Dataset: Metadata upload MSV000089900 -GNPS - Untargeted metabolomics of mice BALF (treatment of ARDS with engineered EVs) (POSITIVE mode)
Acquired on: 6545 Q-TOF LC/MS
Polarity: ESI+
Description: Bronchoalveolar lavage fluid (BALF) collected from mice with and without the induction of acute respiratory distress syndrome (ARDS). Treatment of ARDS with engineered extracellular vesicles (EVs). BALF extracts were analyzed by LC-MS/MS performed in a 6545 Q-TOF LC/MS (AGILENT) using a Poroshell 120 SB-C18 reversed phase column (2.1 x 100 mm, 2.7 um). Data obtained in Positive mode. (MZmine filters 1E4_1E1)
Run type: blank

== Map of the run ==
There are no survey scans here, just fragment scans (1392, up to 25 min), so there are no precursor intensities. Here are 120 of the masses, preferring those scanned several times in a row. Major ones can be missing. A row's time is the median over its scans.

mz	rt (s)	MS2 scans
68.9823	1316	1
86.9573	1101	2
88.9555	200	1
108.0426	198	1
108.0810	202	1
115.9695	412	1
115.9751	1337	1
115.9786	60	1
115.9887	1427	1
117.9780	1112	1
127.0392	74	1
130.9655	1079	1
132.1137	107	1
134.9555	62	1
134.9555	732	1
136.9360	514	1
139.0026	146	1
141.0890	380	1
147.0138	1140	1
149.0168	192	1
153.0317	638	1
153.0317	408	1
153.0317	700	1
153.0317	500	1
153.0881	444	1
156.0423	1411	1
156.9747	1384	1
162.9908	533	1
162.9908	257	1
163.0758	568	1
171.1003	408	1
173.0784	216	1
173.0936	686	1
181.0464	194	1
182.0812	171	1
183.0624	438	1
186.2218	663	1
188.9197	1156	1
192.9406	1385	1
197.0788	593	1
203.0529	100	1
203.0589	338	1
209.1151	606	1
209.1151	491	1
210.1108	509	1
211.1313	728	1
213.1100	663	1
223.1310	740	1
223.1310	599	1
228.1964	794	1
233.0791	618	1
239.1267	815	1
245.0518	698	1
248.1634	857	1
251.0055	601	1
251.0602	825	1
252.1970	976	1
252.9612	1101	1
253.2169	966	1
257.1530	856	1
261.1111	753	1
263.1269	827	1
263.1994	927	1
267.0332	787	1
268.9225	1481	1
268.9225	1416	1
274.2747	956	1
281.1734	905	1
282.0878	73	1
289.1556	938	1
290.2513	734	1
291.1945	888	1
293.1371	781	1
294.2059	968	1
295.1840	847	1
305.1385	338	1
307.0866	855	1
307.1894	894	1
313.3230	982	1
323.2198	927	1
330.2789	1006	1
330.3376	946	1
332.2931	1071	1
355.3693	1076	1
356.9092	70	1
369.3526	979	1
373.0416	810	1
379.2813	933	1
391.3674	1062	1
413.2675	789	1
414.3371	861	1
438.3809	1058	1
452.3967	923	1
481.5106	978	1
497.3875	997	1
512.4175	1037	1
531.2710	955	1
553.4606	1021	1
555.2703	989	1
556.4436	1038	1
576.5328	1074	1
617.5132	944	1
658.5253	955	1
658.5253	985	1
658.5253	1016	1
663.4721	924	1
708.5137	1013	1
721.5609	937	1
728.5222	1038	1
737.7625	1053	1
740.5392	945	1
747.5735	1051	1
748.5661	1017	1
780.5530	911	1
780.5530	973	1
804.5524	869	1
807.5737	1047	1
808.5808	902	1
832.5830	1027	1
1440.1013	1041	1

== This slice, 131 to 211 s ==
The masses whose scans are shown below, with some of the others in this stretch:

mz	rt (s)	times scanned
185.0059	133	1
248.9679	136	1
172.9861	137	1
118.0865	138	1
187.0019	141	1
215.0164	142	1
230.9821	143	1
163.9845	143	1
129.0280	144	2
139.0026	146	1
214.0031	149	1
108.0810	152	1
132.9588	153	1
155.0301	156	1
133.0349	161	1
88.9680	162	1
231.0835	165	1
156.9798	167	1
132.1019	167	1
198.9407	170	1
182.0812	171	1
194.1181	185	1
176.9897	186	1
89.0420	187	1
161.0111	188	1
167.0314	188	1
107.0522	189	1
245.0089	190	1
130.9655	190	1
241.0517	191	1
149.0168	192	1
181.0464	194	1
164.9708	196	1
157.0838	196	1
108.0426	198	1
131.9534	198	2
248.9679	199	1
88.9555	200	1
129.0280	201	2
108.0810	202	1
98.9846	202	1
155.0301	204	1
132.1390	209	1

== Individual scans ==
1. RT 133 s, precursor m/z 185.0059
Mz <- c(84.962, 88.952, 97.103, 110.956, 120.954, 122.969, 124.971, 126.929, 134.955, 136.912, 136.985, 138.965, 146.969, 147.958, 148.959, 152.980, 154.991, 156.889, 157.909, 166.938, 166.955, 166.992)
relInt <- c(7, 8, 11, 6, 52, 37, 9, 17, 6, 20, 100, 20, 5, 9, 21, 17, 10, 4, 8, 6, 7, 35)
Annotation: Reads as inorganic or metal-containing ion. Confidence 0.80.

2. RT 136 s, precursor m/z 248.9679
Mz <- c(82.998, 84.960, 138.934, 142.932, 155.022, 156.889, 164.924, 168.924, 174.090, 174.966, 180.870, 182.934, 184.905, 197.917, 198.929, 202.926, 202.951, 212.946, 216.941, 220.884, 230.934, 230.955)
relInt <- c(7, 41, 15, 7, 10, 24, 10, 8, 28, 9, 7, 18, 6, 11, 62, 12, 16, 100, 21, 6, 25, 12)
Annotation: Reads as inorganic or metal-containing ion. This scan alone may not settle the call. Confidence 0.76.

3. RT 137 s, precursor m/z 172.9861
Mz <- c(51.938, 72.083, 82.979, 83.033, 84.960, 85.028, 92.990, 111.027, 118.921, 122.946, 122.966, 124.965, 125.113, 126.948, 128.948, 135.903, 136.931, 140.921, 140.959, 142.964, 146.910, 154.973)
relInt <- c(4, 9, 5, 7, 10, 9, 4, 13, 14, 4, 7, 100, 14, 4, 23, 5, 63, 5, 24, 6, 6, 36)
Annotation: Reads as inorganic or metal-containing ion. Confidence 0.80.

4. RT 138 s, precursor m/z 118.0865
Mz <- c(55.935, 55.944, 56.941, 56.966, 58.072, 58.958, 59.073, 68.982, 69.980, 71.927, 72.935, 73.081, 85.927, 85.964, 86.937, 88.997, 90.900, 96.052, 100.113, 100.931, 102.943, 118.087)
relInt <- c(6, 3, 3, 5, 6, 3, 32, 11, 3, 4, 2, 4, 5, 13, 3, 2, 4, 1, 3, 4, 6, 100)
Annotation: Ion formula probably C5H12NO2+.

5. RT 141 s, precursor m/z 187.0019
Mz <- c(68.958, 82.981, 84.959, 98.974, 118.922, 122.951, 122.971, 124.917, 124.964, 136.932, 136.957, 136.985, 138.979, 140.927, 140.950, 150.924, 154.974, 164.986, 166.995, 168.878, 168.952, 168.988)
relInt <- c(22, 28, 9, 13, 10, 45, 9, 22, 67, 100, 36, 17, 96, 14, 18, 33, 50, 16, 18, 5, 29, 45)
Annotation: Ion formula probably C3H8O7P+. This scan alone may not settle the call. Some main peaks are unassigned, so the spectrum may be mixed.

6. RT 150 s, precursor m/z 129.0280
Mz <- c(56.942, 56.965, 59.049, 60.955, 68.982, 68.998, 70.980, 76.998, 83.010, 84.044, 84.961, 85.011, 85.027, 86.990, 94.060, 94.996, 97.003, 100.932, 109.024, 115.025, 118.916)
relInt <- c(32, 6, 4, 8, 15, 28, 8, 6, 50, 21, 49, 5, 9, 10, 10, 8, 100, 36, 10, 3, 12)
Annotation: Reads as inorganic or metal-containing ion. This scan alone may not settle the call. Confidence 0.70.

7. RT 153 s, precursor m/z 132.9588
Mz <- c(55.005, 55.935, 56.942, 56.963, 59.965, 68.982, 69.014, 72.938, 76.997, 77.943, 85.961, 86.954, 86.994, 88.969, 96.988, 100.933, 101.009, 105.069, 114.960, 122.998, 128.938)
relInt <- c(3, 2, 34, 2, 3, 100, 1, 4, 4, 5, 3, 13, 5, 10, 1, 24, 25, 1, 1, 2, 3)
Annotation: Reads as inorganic or metal-containing ion. Confidence 0.80.

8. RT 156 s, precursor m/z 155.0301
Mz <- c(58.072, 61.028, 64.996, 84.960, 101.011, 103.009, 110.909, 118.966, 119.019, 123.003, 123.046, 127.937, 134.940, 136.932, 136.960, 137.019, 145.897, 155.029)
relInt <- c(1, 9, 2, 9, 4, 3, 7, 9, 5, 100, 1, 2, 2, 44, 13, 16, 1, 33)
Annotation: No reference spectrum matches. No formula scored well. Mass differences fit H2O to 137.019, CH4O to 123.003.

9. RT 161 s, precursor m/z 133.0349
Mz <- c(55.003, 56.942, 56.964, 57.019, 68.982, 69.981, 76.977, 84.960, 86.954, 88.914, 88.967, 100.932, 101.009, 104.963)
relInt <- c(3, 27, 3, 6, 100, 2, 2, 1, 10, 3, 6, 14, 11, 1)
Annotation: Likely magnesium adduct ion: MgC3H9O4+. Confidence 0.74.

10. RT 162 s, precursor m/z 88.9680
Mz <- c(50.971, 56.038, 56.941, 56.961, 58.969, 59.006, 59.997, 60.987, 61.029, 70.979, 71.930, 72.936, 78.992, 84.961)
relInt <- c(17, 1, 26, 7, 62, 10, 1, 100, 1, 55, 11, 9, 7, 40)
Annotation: Reads as inorganic or metal-containing ion. Confidence 0.80.

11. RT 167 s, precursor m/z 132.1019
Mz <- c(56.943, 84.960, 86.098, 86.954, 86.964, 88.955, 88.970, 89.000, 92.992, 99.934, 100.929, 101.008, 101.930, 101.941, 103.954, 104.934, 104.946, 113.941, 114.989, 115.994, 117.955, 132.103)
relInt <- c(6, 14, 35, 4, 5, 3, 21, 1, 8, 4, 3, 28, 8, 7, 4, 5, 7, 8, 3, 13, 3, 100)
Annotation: C6H14NO2+; most likely C6H13NO2 as [M+H]+. No structure assigned.

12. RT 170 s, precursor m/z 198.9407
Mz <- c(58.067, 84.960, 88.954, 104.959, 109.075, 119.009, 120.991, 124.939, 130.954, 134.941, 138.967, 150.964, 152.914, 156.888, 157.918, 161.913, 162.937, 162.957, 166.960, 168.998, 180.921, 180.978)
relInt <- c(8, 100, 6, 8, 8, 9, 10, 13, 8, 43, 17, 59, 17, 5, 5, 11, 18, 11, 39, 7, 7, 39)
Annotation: Reads as inorganic or metal-containing ion. Confidence 0.80.

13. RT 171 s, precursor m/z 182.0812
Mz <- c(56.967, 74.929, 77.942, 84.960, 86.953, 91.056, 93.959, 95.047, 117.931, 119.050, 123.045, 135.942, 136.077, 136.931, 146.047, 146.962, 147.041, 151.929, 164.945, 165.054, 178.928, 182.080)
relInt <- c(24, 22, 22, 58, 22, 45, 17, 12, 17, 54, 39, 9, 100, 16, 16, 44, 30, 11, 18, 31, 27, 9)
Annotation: C9H12NO3+; most likely C9H11NO3 as [M+H]+. No structure assigned.

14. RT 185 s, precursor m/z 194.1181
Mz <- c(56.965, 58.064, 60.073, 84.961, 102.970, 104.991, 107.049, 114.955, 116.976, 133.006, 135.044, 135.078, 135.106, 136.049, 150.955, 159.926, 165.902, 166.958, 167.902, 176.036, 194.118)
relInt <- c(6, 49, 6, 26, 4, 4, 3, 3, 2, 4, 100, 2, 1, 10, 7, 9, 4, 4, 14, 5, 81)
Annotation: Ion formula C11H16NO2+; adduct and structure open. Confidence 1.00.
Fragment ions: 58.064 = C3H8N+; 135.044 = C8H7O2+; 194.118 = C11H16NO2+ precursor
Candidates for C11H16NO2 [M]+, with the chance of each: (4-carboxyphenyl)methyl-trimethylazanium, C[N+](C)(C)Cc1ccc(C(=O)O)cc1, p=0.36; (3-carboxyphenyl)methyl-trimethylazanium, C[N+](C)(C)Cc1cccc(C(=O)O)c1, p=0.05; none of these, p=0.59

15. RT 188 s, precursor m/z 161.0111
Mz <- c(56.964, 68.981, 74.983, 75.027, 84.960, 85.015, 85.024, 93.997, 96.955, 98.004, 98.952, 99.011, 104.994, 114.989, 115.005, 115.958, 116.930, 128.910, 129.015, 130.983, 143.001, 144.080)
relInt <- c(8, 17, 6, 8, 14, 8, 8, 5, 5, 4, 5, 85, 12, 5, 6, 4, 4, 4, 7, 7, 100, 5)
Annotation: Reads as metal adduct ion. Confidence 0.68.

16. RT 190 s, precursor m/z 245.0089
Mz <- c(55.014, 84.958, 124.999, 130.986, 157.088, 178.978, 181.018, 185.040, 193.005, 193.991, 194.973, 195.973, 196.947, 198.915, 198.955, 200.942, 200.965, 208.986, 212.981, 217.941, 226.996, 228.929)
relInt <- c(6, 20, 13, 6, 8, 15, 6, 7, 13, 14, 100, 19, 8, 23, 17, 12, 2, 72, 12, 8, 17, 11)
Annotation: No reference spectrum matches. Ranked ion formulas (unconfirmed): C10H7ClN2NaO2+ 0.10. Mass differences fit H2O to 226.996, CH4O to 212.981, 2 H2O to 208.986.

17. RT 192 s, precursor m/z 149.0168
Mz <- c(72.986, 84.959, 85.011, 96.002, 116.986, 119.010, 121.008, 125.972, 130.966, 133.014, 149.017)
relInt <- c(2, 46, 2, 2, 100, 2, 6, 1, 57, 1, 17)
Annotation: Reads as inorganic or metal-containing ion. Confidence 0.80.

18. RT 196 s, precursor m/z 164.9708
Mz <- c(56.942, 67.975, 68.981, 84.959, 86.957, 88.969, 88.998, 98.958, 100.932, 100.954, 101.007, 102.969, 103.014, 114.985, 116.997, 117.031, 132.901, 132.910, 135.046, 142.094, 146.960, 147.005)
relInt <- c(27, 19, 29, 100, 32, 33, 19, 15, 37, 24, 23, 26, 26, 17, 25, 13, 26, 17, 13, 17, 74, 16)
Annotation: Reads as inorganic or metal-containing ion. Confidence 0.80.

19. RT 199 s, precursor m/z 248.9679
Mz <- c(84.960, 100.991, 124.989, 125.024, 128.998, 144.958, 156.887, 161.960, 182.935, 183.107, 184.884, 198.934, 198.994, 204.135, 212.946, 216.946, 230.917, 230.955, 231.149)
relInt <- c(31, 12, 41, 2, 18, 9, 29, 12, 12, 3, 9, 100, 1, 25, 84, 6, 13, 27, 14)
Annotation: Reads as inorganic or metal-containing ion. Confidence 0.80.

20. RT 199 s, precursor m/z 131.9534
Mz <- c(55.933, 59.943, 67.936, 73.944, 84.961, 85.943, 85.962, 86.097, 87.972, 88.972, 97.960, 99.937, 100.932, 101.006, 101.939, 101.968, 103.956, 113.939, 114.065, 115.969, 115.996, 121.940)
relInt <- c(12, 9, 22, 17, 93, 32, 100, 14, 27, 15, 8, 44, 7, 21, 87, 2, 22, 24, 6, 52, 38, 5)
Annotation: Reads as inorganic or metal-containing ion. Confidence 0.80.

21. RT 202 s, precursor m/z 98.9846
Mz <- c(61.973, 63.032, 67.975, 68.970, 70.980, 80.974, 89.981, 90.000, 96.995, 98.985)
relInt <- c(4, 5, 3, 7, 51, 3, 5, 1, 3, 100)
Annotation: Reads as inorganic or metal-containing ion. Confidence 0.80.

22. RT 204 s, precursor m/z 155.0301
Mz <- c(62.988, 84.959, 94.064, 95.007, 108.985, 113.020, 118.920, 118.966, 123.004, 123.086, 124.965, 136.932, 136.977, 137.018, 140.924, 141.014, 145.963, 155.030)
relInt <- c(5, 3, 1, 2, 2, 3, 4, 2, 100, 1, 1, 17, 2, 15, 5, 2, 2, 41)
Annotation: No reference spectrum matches. No formula scored well. Mass differences fit H2O to 137.018, CH4O to 123.004.

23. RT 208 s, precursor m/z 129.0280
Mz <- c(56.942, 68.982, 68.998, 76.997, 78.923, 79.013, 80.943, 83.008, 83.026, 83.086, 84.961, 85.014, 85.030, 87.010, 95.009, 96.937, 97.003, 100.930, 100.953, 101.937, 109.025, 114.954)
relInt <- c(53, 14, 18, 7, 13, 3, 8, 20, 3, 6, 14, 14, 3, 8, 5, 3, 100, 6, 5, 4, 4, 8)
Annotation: Reads as inorganic or metal-containing ion. This scan alone may not settle the call. Confidence 0.77.

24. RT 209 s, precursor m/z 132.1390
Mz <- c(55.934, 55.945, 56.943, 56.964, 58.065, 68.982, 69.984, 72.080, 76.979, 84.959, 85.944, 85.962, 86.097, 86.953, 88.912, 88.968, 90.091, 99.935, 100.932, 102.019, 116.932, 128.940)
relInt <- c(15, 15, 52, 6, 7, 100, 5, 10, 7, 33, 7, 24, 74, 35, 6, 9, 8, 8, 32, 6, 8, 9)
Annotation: Ion formula probably C7H18NO+. Some main peaks are unassigned, so the spectrum may be mixed.

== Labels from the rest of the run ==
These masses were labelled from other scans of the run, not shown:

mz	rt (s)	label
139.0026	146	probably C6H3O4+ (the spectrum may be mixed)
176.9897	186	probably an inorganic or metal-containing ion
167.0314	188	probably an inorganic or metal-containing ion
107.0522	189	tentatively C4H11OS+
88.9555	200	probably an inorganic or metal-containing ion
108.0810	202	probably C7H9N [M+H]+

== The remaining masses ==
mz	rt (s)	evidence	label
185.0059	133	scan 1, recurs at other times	probably an inorganic or metal-containing ion (perhaps background, or a peak's tail)
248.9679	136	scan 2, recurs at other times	probably an inorganic or metal-containing ion (perhaps background, or a peak's tail)
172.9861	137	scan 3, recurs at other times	probably an inorganic or metal-containing ion (perhaps background, or a peak's tail)
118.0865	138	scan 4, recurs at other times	tentatively C5H12NO2+ (perhaps background, or a peak's tail)
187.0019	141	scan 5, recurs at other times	tentatively C3H8O7P+ (the spectrum may be mixed) (perhaps background, or a peak's tail)
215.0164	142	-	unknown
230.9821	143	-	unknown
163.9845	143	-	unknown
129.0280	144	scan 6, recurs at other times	probably an inorganic or metal-containing ion (perhaps background, or a peak's tail)
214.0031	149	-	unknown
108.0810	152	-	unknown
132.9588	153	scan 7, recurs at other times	probably an inorganic or metal-containing ion (perhaps background, or a peak's tail)
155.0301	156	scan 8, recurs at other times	unknown (perhaps background, or a peak's tail)
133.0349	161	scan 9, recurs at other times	probably a magnesium adduct ion (perhaps background, or a peak's tail)
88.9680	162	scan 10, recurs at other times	probably an inorganic or metal-containing ion (perhaps background, or a peak's tail)
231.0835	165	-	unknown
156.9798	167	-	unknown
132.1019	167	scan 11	probably C6H13NO2 [M+H]+
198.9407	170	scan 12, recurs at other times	probably an inorganic or metal-containing ion (perhaps background, or a peak's tail)
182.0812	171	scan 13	probably C9H11NO3 [M+H]+
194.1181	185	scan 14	C11H16NO2+
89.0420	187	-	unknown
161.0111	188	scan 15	probably a metal adduct ion
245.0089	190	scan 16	unknown
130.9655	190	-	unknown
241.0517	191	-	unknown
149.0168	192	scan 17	probably an inorganic or metal-containing ion
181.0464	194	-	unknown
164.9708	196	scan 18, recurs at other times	probably an inorganic or metal-containing ion (perhaps background, or a peak's tail)
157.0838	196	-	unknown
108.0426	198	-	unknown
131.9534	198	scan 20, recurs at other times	probably an inorganic or metal-containing ion (perhaps background, or a peak's tail)
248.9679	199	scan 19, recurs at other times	probably an inorganic or metal-containing ion (perhaps background, or a peak's tail)
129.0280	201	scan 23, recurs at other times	probably an inorganic or metal-containing ion (perhaps background, or a peak's tail)
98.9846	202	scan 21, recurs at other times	probably an inorganic or metal-containing ion (perhaps background, or a peak's tail)
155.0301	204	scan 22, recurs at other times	unknown (perhaps background, or a peak's tail)
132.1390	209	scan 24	tentatively C7H18NO+ (the spectrum may be mixed)